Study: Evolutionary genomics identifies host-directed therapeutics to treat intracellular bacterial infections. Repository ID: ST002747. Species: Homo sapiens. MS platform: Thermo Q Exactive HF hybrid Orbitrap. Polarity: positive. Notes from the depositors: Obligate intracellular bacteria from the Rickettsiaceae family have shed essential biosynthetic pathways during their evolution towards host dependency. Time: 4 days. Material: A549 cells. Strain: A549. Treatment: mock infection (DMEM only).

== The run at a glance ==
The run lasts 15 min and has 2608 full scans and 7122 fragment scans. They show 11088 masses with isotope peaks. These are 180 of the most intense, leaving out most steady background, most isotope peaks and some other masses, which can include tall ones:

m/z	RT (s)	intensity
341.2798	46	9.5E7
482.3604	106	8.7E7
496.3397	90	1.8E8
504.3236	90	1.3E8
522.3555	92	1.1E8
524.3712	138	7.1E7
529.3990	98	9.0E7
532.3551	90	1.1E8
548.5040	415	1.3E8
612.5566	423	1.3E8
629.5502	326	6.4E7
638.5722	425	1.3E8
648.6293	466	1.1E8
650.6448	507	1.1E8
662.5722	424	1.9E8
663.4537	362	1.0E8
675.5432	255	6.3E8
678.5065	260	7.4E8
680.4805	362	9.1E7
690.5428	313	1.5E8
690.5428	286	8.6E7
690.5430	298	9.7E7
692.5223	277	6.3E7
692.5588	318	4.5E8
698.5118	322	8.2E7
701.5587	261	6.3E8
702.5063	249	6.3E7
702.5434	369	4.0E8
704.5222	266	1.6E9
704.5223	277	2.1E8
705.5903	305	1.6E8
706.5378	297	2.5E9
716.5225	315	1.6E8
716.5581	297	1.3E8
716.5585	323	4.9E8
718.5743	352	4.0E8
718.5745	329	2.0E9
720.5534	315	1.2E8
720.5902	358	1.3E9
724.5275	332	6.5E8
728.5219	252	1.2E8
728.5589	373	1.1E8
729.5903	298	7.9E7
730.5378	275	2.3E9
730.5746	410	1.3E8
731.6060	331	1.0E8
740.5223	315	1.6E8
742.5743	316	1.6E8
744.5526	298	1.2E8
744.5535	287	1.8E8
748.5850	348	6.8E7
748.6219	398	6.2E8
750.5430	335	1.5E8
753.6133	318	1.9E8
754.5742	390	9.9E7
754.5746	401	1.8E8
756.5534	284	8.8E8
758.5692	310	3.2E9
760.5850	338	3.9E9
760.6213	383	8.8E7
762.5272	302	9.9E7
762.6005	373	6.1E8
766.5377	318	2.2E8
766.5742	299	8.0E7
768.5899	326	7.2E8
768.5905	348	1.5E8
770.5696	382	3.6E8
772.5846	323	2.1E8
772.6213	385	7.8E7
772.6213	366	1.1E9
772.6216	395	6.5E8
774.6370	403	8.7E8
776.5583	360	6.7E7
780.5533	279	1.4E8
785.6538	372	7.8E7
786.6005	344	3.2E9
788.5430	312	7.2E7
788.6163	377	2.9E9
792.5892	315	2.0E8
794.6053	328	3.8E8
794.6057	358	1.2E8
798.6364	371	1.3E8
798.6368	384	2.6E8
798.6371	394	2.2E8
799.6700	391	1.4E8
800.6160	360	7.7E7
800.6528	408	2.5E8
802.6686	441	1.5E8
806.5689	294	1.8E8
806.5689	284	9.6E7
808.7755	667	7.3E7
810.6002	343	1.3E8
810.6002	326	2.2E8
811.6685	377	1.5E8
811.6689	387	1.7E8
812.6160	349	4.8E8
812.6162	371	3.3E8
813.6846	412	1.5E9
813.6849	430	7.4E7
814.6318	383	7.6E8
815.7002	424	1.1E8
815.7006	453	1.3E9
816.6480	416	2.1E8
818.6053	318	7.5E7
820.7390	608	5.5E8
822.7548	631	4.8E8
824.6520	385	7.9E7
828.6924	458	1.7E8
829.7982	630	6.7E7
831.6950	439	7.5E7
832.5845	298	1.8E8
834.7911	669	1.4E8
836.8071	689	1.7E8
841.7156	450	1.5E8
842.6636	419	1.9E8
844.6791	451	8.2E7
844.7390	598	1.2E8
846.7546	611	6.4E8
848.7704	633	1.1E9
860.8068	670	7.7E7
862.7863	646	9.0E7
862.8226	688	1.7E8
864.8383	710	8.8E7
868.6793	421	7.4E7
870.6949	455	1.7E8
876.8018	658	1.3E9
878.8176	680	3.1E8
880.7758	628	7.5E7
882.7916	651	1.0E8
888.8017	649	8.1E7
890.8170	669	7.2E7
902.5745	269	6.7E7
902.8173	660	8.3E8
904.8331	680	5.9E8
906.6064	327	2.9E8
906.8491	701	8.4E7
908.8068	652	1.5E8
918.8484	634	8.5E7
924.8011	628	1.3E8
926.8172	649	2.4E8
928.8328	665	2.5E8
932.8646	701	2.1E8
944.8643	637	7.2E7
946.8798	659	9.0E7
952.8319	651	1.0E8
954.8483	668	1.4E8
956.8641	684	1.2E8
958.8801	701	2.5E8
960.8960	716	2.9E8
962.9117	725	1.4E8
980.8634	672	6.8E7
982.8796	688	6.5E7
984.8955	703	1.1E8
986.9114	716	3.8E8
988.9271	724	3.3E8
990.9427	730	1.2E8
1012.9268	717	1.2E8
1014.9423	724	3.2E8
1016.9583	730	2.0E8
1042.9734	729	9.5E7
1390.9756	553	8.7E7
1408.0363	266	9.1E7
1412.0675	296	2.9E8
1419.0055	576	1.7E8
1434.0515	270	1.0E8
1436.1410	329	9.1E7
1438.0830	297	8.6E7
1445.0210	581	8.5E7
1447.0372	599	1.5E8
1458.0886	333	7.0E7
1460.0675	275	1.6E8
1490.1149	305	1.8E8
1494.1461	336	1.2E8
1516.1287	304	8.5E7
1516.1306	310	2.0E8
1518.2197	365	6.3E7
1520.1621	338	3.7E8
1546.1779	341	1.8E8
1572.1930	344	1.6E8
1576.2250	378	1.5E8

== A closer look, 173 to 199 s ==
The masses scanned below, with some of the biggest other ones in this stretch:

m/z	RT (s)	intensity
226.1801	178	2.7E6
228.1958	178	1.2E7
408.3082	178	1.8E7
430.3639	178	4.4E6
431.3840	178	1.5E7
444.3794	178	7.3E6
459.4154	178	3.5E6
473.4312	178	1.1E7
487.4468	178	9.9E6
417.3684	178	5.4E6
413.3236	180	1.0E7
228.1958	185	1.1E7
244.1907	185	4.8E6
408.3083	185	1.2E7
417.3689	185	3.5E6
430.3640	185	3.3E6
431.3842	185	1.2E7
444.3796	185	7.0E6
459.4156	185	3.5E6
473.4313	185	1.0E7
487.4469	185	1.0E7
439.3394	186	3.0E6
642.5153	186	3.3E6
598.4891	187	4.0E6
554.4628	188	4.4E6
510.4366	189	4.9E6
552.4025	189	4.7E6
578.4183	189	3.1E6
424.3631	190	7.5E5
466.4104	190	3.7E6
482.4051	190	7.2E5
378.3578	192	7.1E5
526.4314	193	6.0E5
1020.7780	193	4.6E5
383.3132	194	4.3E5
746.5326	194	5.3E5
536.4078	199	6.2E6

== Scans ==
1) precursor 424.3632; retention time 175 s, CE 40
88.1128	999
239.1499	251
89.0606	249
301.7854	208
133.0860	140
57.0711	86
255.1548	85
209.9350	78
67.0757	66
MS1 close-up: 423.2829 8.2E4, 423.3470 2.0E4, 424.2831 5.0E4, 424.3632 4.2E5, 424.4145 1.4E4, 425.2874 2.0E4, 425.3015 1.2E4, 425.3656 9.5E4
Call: Tentative composition C22H50NO6+. Confidence 0.87. Class: Organooxygen compounds.
Peaks: 239.1499 C10H23O6+; 57.0711 C4H9+

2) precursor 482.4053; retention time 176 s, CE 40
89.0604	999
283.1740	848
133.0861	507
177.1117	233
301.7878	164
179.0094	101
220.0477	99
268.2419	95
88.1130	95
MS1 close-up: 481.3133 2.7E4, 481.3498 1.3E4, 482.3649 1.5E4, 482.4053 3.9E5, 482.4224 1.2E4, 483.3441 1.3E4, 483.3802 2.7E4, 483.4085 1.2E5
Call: Likely formula C25H52O7 ([M+NH4]+, ion C25H56NO7+). Confidence 0.91. Class: Organooxygen compounds. A better scan would help confirm this.
Candidates for C25H52O7 [M+NH4]+, with the chance of each: CCCCCCCCCCCCCOCCOCCOCCOCCOCCOCCO, p=23%; CCCCCCCCCCCC(C)OCCOCCOCCOCCOCCOCCO (in silico), p=5%; none of these, p=72%

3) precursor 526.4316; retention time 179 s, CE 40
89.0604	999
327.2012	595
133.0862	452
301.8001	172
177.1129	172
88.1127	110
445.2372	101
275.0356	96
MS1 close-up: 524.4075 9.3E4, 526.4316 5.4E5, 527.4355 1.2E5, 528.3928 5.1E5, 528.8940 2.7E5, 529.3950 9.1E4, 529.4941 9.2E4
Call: Likely formula C27H56O8 ([M+NH4]+, ion C27H60NO8+). Confidence 0.96. Class: Organooxygen compounds.
Candidates for C27H56O8 [M+NH4]+, with the chance of each: CCCCCCCCCCCCCOCCOCCOCCOCCOCCOCCOCCO, p=19%; CCCCCCCCCCCC(C)OCCOCCOCCOCCOCCOCCOCCO (in silico), p=10%; none of these, p=71%

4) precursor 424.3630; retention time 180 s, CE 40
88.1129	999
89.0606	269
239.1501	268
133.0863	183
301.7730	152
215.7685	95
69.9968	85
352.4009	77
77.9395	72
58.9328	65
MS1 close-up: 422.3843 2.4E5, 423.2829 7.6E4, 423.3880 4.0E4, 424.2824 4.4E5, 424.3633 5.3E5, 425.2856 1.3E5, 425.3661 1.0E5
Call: Tentative composition C22H50NO6+. Confidence 0.89. Class: Organooxygen compounds.
Peaks: 239.1501 C10H23O6+

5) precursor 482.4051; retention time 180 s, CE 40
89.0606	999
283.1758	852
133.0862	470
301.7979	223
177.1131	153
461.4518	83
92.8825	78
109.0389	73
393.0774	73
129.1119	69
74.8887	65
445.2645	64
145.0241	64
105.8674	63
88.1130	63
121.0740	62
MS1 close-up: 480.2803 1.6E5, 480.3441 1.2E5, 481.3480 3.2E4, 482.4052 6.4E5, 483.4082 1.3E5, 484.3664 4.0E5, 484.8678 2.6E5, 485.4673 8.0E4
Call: Likely formula C25H52O7 ([M+NH4]+, ion C25H56NO7+). Confidence 0.90. Class: Organooxygen compounds.
Candidates for C25H52O7 [M+NH4]+, with the chance of each: CCCCCCCCCCCCCOCCOCCOCCOCCOCCOCCO, p=28%; CCCCCCCCCCCC(C)OCCOCCOCCOCCOCCOCCO (in silico), p=6%; none of these, p=66%

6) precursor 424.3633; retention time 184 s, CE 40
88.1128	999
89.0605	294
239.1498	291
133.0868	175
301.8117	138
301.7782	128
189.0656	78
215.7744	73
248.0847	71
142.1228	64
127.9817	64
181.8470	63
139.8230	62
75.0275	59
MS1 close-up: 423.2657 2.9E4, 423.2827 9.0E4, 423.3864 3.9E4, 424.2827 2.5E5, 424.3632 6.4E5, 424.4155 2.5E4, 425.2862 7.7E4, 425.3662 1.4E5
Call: Tentative composition C22H50NO6+. Confidence 0.89. Class: Organooxygen compounds.
Peaks: 239.1498 C10H23O6+

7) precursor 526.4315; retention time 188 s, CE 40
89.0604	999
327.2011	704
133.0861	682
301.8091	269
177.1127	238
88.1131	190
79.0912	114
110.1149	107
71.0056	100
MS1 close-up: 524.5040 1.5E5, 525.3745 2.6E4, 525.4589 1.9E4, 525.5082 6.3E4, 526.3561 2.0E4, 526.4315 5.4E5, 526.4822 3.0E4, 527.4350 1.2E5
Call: Likely formula C27H56O8 ([M+NH4]+, ion C27H60NO8+). Confidence 0.95. Class: Organooxygen compounds.
Candidates for C27H56O8 [M+NH4]+, with the chance of each: CCCCCCCCCCCCCOCCOCCOCCOCCOCCOCCOCCO, p=19%; CCCCCCCCCCCC(C)OCCOCCOCCOCCOCCOCCOCCO (in silico), p=10%; none of these, p=71%

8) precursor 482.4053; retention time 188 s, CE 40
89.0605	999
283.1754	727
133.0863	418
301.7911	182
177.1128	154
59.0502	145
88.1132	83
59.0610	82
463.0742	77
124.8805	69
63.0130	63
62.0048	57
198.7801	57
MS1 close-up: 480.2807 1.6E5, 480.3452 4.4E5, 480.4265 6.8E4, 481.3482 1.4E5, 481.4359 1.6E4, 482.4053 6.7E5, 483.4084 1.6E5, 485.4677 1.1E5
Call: Likely formula C25H52O7 ([M+NH4]+, ion C25H56NO7+). Confidence 0.91. Class: Organooxygen compounds.
Candidates for C25H52O7 [M+NH4]+, with the chance of each: CCCCCCCCCCCCCOCCOCCOCCOCCOCCOCCO, p=28%; CCCCCCCCCCCC(C)OCCOCCOCCOCCOCCOCCO (in silico), p=6%; none of these, p=66%
Peaks: 59.0502 C3H7O+

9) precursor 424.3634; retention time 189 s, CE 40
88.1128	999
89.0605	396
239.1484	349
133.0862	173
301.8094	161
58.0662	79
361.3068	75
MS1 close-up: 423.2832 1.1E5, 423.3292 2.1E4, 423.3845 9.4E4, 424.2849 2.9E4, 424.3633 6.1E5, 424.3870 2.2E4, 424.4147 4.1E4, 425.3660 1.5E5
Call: Ion formula C22H50NO6+; adduct and structure open. Confidence 0.99. Class: Organooxygen compounds.

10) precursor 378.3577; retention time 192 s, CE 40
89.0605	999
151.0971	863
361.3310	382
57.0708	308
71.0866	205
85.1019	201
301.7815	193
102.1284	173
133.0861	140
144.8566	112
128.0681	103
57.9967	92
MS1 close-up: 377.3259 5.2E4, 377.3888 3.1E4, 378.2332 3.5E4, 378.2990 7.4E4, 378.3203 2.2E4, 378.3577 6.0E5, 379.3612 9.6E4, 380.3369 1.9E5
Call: [M+NH4]+ of C21H44O4; a weak lead is 2-[2-(2-pentadecoxyethoxy)ethoxy]ethanol, CCCCCCCCCCCCCCCOCCOCCOCCO or something close to it. Confidence 0.62. Class: Organooxygen compounds.
Peaks: 151.0971 C6H15O4+; 85.1019 C6H13+; 71.0866 C5H11+; 57.0708 C4H9+

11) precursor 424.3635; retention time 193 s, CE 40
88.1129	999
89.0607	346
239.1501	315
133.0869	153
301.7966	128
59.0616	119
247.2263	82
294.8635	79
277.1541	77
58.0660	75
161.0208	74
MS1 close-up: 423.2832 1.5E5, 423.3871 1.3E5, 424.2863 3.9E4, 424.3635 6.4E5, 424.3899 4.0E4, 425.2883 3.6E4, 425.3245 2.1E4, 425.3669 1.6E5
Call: Ion formula C22H50NO6+; adduct and structure open. Confidence 0.94. Class: Organooxygen compounds.
Peaks: 239.1501 C10H23O6+

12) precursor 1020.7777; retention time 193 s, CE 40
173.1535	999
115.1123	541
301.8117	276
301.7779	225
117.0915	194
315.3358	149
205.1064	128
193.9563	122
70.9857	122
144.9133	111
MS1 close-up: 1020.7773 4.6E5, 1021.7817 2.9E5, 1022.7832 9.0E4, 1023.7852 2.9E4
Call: Fragments with one fitting formula: 117.0915 C6H13O2+, 115.1123 C7H15O+.

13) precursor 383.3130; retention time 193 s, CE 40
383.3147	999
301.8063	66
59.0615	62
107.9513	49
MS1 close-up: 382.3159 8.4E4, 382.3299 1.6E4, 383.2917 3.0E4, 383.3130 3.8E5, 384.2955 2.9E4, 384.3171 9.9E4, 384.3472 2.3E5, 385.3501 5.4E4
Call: Ion formula C21H44NaO4+; adduct and structure open. This ion alone may not settle the call.

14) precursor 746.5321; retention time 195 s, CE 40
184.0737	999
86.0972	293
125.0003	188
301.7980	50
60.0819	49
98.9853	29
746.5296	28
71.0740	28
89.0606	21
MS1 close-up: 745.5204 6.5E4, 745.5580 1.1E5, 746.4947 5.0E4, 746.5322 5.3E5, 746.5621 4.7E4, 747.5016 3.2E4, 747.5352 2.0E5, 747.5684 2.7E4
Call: [M+H]+ of PC 32:2;O, C40H76NO9P. Confidence 0.96.
Peaks: 746.5296 C40H77NO9P+ (precursor); 184.0737 C5H15NO4P+; 125.0003 C2H6O4P+; 86.0972 C5H12N+; 60.0819 C3H10N+

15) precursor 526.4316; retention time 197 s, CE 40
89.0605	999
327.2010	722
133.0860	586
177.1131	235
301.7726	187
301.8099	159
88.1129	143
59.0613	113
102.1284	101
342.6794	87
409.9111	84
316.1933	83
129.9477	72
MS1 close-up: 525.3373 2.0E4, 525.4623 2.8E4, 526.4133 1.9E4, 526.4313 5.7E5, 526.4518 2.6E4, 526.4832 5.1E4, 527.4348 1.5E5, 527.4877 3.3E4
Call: Likely formula C27H56O8 ([M+NH4]+, ion C27H60NO8+). A better scan would help confirm this. Confidence 0.83.
Candidates for C27H56O8 [M+NH4]+, with the chance of each: CCCCCCCCCCCCCOCCOCCOCCOCCOCCOCCOCCO, p=21%; CCCCCCCCCCCC(C)OCCOCCOCCOCCOCCOCCOCCO (in silico), p=5%; none of these, p=74%

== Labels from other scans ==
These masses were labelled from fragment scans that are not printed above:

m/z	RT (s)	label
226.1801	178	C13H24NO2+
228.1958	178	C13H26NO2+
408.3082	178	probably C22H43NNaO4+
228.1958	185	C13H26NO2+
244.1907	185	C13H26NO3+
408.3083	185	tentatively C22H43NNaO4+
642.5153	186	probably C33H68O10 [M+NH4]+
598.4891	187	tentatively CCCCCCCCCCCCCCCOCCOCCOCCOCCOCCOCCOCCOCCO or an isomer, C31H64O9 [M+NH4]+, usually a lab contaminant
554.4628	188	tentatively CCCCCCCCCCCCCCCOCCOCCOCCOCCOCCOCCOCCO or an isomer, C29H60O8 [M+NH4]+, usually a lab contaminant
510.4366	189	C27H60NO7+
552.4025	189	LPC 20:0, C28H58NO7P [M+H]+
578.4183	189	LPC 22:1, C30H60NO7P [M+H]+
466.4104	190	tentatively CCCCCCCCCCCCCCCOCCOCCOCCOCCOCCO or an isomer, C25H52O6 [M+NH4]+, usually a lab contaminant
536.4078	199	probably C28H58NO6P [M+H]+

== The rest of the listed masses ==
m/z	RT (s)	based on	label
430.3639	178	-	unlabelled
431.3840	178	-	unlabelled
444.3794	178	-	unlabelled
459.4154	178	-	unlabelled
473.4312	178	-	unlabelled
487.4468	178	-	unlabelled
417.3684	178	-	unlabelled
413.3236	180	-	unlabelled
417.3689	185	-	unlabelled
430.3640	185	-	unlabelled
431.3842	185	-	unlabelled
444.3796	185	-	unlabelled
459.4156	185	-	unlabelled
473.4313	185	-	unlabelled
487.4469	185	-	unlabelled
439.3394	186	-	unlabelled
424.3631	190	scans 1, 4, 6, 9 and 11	tentatively C22H50NO6+
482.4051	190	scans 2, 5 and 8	probably C25H52O7 [M+NH4]+
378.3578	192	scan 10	tentatively 2-[2-(2-pentadecoxyethoxy)ethoxy]ethanol or an isomer, C21H44O4 [M+NH4]+, usually a lab contaminant
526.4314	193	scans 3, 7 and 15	probably C27H56O8 [M+NH4]+
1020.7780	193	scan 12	unlabelled
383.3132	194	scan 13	probably C21H44NaO4+
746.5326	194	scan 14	PC 32:2;O, C40H76NO9P [M+H]+